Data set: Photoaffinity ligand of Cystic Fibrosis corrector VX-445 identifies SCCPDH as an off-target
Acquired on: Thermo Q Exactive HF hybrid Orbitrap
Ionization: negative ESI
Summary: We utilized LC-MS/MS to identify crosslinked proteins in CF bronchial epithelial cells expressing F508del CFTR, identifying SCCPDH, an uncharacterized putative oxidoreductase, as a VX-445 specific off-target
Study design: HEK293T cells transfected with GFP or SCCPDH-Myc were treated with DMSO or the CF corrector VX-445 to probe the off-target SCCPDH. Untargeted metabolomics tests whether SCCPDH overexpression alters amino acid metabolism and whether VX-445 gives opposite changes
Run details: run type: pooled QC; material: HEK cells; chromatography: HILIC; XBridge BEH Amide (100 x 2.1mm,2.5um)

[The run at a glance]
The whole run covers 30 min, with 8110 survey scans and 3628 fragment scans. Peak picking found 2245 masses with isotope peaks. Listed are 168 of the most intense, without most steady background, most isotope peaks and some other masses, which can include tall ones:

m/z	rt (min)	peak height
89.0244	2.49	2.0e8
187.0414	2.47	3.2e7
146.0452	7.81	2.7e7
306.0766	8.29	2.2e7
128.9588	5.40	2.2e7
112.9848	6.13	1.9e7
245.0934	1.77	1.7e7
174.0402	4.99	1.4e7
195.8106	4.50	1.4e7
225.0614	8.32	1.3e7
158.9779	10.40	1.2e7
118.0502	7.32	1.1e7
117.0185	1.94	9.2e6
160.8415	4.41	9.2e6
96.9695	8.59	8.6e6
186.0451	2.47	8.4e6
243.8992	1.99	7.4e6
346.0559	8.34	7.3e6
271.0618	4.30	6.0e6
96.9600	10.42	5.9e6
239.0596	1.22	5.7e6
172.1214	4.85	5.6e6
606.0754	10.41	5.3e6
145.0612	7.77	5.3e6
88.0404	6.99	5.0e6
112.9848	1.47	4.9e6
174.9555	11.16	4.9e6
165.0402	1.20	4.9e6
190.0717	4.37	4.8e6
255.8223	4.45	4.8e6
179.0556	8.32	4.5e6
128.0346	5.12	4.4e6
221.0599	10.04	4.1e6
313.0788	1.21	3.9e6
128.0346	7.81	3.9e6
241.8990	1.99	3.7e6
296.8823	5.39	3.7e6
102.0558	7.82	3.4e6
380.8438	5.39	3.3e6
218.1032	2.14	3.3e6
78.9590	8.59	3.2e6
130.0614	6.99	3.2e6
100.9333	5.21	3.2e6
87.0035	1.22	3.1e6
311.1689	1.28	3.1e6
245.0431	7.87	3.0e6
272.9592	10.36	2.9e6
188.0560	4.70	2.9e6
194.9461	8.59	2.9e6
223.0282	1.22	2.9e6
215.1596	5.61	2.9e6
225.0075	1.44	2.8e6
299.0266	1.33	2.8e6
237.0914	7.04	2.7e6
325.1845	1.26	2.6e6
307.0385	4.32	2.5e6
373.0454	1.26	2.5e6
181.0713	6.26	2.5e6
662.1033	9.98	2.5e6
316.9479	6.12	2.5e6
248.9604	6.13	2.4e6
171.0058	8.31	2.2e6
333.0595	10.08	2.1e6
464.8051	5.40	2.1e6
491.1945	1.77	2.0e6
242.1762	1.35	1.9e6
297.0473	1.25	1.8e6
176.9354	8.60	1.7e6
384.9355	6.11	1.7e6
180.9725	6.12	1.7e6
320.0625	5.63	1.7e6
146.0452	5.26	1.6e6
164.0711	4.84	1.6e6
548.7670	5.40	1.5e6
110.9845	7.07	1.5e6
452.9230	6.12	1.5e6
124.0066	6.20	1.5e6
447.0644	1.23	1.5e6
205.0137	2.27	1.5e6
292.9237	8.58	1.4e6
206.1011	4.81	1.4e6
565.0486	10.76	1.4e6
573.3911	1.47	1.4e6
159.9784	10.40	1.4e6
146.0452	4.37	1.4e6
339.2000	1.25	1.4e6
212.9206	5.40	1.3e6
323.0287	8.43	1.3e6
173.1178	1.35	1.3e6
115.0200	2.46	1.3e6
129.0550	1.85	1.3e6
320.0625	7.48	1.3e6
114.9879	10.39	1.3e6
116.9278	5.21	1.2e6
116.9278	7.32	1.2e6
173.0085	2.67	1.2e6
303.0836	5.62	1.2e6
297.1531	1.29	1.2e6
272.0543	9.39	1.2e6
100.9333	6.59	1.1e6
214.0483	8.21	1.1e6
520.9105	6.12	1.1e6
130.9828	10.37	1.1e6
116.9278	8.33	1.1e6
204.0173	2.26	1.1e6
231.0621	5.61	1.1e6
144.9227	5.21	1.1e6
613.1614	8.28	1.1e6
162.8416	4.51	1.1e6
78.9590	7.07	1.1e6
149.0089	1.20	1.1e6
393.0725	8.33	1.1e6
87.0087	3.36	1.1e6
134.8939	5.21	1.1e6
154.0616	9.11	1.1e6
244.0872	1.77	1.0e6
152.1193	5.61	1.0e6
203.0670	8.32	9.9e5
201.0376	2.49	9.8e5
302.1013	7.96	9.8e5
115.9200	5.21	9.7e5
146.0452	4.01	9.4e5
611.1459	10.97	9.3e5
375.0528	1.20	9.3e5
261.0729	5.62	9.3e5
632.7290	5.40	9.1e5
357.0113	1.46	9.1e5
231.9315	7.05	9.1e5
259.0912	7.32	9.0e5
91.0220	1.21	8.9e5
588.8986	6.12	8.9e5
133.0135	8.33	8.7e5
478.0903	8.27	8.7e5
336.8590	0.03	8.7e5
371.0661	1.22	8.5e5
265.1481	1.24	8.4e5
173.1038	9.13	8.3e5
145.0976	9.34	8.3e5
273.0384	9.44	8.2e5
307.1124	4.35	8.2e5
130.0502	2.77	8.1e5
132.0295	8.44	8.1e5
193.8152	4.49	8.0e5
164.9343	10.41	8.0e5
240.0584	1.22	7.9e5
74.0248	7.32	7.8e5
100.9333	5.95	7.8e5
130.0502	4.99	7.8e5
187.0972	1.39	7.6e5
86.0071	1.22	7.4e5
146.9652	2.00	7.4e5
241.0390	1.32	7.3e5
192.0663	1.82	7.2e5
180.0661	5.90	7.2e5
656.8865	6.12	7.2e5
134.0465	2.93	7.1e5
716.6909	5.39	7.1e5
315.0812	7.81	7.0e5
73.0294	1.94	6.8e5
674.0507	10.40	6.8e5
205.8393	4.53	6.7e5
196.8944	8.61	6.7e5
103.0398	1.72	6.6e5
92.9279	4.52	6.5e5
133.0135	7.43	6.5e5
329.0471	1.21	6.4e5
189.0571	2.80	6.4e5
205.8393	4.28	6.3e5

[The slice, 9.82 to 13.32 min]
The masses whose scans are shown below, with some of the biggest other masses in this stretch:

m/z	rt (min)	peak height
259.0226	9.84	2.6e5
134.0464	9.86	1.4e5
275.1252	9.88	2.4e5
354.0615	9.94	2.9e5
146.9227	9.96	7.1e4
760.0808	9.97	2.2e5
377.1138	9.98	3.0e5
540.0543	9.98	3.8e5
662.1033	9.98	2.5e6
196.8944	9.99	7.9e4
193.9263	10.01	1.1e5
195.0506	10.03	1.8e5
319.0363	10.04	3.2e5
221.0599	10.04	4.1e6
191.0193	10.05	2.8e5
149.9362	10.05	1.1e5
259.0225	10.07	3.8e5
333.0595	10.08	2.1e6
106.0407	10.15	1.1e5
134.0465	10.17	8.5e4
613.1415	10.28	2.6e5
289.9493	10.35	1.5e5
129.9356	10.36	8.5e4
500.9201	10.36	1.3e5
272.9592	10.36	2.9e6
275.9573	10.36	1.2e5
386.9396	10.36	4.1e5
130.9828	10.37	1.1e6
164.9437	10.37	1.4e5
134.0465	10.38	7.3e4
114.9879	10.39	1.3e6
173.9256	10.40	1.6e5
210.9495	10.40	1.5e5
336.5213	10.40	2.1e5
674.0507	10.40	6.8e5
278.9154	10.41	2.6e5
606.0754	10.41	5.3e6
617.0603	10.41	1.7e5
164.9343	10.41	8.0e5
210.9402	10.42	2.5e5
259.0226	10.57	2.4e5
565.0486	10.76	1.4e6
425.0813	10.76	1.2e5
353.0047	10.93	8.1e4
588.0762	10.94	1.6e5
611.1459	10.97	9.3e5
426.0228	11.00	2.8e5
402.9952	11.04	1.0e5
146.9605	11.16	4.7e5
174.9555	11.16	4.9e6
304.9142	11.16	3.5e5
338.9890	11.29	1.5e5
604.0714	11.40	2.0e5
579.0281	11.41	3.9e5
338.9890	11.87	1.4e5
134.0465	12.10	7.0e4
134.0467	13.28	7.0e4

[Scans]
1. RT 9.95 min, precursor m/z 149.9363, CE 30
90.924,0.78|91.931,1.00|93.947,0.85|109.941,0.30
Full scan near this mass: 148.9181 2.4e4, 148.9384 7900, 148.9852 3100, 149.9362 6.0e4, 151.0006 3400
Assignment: Reads as inorganic or metal-containing ion.

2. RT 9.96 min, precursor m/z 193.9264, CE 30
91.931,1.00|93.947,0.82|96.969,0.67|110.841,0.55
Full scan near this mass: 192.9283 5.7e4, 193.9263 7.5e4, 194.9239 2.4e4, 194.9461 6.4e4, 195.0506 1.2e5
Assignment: Reads as inorganic or metal-containing ion.

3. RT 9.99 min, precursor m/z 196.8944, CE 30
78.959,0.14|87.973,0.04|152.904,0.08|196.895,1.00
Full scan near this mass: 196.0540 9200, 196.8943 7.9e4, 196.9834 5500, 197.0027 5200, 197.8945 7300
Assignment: Reads as inorganic or metal-containing ion. A better scan would help confirm this.

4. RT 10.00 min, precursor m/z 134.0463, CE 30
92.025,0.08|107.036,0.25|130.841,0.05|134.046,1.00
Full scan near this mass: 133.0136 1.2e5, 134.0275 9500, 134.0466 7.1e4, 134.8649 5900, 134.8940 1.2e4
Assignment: Best ion formula, uncertain: C5H4N5-. A better scan would help confirm this.
Annotated peaks:
- 134.046 = C5H4N5- precursor
- 107.036 = C4H3N4- loss of HCN
- 92.025 = C4H2N3- loss of CH2N2

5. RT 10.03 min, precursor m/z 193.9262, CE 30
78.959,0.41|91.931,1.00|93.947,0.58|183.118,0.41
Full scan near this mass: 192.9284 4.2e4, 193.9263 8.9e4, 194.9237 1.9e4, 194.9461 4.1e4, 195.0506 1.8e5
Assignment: Reads as inorganic or metal-containing ion.

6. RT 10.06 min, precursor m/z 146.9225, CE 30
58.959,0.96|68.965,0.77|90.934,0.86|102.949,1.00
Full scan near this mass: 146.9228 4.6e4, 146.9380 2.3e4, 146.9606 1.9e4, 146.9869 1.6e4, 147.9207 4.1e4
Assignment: Reads as inorganic or metal-containing ion. The spectrum may be mixed.

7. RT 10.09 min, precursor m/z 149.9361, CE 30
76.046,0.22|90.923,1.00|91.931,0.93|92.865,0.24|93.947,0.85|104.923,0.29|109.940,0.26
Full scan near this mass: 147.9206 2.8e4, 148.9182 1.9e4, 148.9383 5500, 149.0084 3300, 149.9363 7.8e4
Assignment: Reads as inorganic or metal-containing ion.

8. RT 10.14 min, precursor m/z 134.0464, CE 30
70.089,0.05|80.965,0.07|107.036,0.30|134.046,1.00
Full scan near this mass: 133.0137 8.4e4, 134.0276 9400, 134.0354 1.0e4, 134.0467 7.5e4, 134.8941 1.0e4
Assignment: Best ion formula, uncertain: C5H4N5-.
Annotated peaks:
- 134.046 = C5H4N5- precursor
- 107.036 = C4H3N4- loss of HCN

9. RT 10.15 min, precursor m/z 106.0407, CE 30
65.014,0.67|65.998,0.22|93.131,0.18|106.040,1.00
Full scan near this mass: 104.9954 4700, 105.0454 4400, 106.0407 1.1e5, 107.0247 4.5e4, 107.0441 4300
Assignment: Ion C5H4N3-, likely [M-H]- of C5H5N3; structure open.
Annotated peaks:
- 106.040 = C5H4N3- precursor
- 65.014 = C3HN2- loss of C2H3N

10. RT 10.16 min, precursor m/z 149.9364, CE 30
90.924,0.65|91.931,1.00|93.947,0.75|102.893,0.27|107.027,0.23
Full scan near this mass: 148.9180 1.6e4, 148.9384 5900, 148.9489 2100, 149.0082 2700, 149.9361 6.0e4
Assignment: Reads as inorganic or metal-containing ion.

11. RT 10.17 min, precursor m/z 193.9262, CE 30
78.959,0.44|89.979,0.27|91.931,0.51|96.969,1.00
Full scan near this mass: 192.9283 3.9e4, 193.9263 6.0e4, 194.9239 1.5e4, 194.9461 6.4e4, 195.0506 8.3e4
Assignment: Reads as inorganic or metal-containing ion.

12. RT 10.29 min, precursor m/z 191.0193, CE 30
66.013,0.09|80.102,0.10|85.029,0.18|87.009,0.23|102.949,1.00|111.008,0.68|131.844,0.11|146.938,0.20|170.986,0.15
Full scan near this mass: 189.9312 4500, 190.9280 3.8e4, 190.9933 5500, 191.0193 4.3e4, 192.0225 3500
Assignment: Likely Citric acid, O=C(O)CC(O)(CC(=O)O)C(=O)O (C6H8O7, [M-H]-). Some main peaks are unassigned, so the spectrum may be mixed. The spectrum may be mixed.

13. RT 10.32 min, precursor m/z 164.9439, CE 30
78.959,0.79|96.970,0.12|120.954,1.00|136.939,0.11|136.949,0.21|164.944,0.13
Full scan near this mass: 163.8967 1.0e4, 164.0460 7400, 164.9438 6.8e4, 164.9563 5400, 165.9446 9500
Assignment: Reads as inorganic or metal-containing ion.

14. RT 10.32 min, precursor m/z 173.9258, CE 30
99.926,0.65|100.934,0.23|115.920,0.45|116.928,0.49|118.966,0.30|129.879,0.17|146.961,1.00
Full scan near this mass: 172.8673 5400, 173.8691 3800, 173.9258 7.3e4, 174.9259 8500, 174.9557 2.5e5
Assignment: Reads as inorganic or metal-containing ion.

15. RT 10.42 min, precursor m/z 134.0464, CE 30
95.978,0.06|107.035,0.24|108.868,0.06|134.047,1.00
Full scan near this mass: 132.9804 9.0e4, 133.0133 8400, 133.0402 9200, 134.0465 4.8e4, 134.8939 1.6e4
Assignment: The ion is C5H4N5-. A better scan would help confirm this.
Annotated peaks:
- 134.047 = C5H4N5- precursor
- 107.035 = C4H3N4- loss of HCN

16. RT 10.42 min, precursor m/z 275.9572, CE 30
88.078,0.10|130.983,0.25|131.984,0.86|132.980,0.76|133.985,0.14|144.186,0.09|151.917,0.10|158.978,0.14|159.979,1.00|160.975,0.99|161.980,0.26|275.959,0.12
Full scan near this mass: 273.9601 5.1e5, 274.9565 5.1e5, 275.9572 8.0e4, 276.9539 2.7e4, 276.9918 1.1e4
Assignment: Reads as inorganic or metal-containing ion.

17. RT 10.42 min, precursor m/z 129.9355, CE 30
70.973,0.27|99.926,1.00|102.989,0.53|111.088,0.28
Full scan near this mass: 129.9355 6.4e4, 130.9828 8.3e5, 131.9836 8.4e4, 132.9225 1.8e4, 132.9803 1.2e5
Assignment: Reads as inorganic or metal-containing ion. A better scan would help confirm this.

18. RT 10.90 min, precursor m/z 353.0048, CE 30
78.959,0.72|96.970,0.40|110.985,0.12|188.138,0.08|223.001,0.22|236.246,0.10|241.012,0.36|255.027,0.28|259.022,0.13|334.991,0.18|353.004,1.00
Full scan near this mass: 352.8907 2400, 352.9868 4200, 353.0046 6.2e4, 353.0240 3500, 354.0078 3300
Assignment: The ion is C7H15O12P2-. Class: Organooxygen compounds.
Annotated peaks:
- 353.004 = C7H15O12P2- precursor
- 259.022 = C6H12O9P- loss of CH3O3P
- 255.027 = C7H12O8P- loss of H3PO4
- 241.012 = C6H10O8P-
- 223.001 = C6H8O7P-
- 110.985 = CH4O4P-
- 96.970 = H2O4P-
- 78.959 = O3P-

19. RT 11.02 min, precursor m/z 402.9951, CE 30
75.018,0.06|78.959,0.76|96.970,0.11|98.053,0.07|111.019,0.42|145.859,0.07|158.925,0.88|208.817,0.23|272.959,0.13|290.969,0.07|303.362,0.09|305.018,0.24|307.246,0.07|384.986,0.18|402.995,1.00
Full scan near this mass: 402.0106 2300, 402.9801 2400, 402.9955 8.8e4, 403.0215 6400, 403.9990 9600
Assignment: Level 2: Uridine 5'-diphosphate | C9H14N2O12P2 | [M-H]- | O=c1nc(O)ccn1C1OC(COP(=O)(O)OP(=O)(O)O)C(O)C1O. Belongs to Nucleosides, nucleotides, and analogues / Pyrimidine nucleotides.
Annotated peaks:
- 402.995 = C9H13N2O12P2- precursor
- 305.018 = C9H10N2O8P- loss of H3PO4
- 272.959 = C8H5NO6P2-•
- 111.019 = C4H3N2O2-
- 96.970 = H2O4P- dihydrogen phosphate
- 78.959 = O3P- metaphosphate

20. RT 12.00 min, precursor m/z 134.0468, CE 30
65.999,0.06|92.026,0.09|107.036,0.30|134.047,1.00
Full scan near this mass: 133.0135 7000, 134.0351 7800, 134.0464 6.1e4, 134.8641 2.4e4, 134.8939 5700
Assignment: The ion is C5H4N5-.
Annotated peaks:
- 134.047 = C5H4N5- precursor
- 107.036 = C4H3N4- loss of HCN
- 92.026 = C4H2N3- loss of CH2N2

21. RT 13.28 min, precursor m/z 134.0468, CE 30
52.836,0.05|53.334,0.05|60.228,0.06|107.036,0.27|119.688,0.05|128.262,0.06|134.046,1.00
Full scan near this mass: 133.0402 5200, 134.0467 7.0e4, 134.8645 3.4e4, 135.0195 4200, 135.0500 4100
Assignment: The ion is C5H4N5-. A better scan would help confirm this.

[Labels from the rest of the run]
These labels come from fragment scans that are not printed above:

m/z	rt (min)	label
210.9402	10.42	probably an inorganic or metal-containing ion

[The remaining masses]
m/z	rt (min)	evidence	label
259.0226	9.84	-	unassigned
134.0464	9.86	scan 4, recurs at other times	tentatively C5H4N5- (perhaps background, or a peak's tail)
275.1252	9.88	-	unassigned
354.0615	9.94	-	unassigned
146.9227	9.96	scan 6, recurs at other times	probably an inorganic or metal-containing ion (perhaps background, or a peak's tail)
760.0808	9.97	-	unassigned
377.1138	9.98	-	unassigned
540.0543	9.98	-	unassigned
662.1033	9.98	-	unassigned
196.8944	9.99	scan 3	probably an inorganic or metal-containing ion
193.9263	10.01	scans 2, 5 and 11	probably an inorganic or metal-containing ion
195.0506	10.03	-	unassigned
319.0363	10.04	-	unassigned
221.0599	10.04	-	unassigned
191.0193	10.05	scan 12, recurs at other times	likely Citric acid, C6H8O7 [M-H]- (the spectrum may be mixed) (perhaps background, or a peak's tail)
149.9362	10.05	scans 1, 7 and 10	probably an inorganic or metal-containing ion
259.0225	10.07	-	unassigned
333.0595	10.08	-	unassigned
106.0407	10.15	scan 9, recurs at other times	probably C5H5N3 [M-H]- (perhaps background, or a peak's tail)
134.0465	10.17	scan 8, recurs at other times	tentatively C5H4N5- (perhaps background, or a peak's tail)
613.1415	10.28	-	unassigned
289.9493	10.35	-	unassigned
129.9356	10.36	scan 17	probably an inorganic or metal-containing ion
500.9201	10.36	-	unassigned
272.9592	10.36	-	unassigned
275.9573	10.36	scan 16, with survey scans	probably an isotope peak of 272.9592
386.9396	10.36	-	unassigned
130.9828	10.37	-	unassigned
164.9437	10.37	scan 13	probably an inorganic or metal-containing ion
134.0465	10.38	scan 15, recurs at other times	probably C5H4N5- (perhaps background, or a peak's tail)
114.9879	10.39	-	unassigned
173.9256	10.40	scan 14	probably an inorganic or metal-containing ion
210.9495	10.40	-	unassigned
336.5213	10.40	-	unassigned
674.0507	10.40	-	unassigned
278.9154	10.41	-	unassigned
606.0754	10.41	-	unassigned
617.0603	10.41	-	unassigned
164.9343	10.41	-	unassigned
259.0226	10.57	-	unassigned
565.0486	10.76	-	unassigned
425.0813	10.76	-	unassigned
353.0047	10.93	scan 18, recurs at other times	C7H15O12P2- (perhaps background, or a peak's tail)
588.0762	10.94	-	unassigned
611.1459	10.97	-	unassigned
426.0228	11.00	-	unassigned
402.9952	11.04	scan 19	putatively Uridine 5'-diphosphate, C9H14N2O12P2 [M-H]-
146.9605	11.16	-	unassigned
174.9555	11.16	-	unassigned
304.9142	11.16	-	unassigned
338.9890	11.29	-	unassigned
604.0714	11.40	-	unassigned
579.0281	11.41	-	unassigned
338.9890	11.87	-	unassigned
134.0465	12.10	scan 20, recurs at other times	C5H4N5- (perhaps background, or a peak's tail)
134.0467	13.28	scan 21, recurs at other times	probably C5H4N5- (perhaps background, or a peak's tail)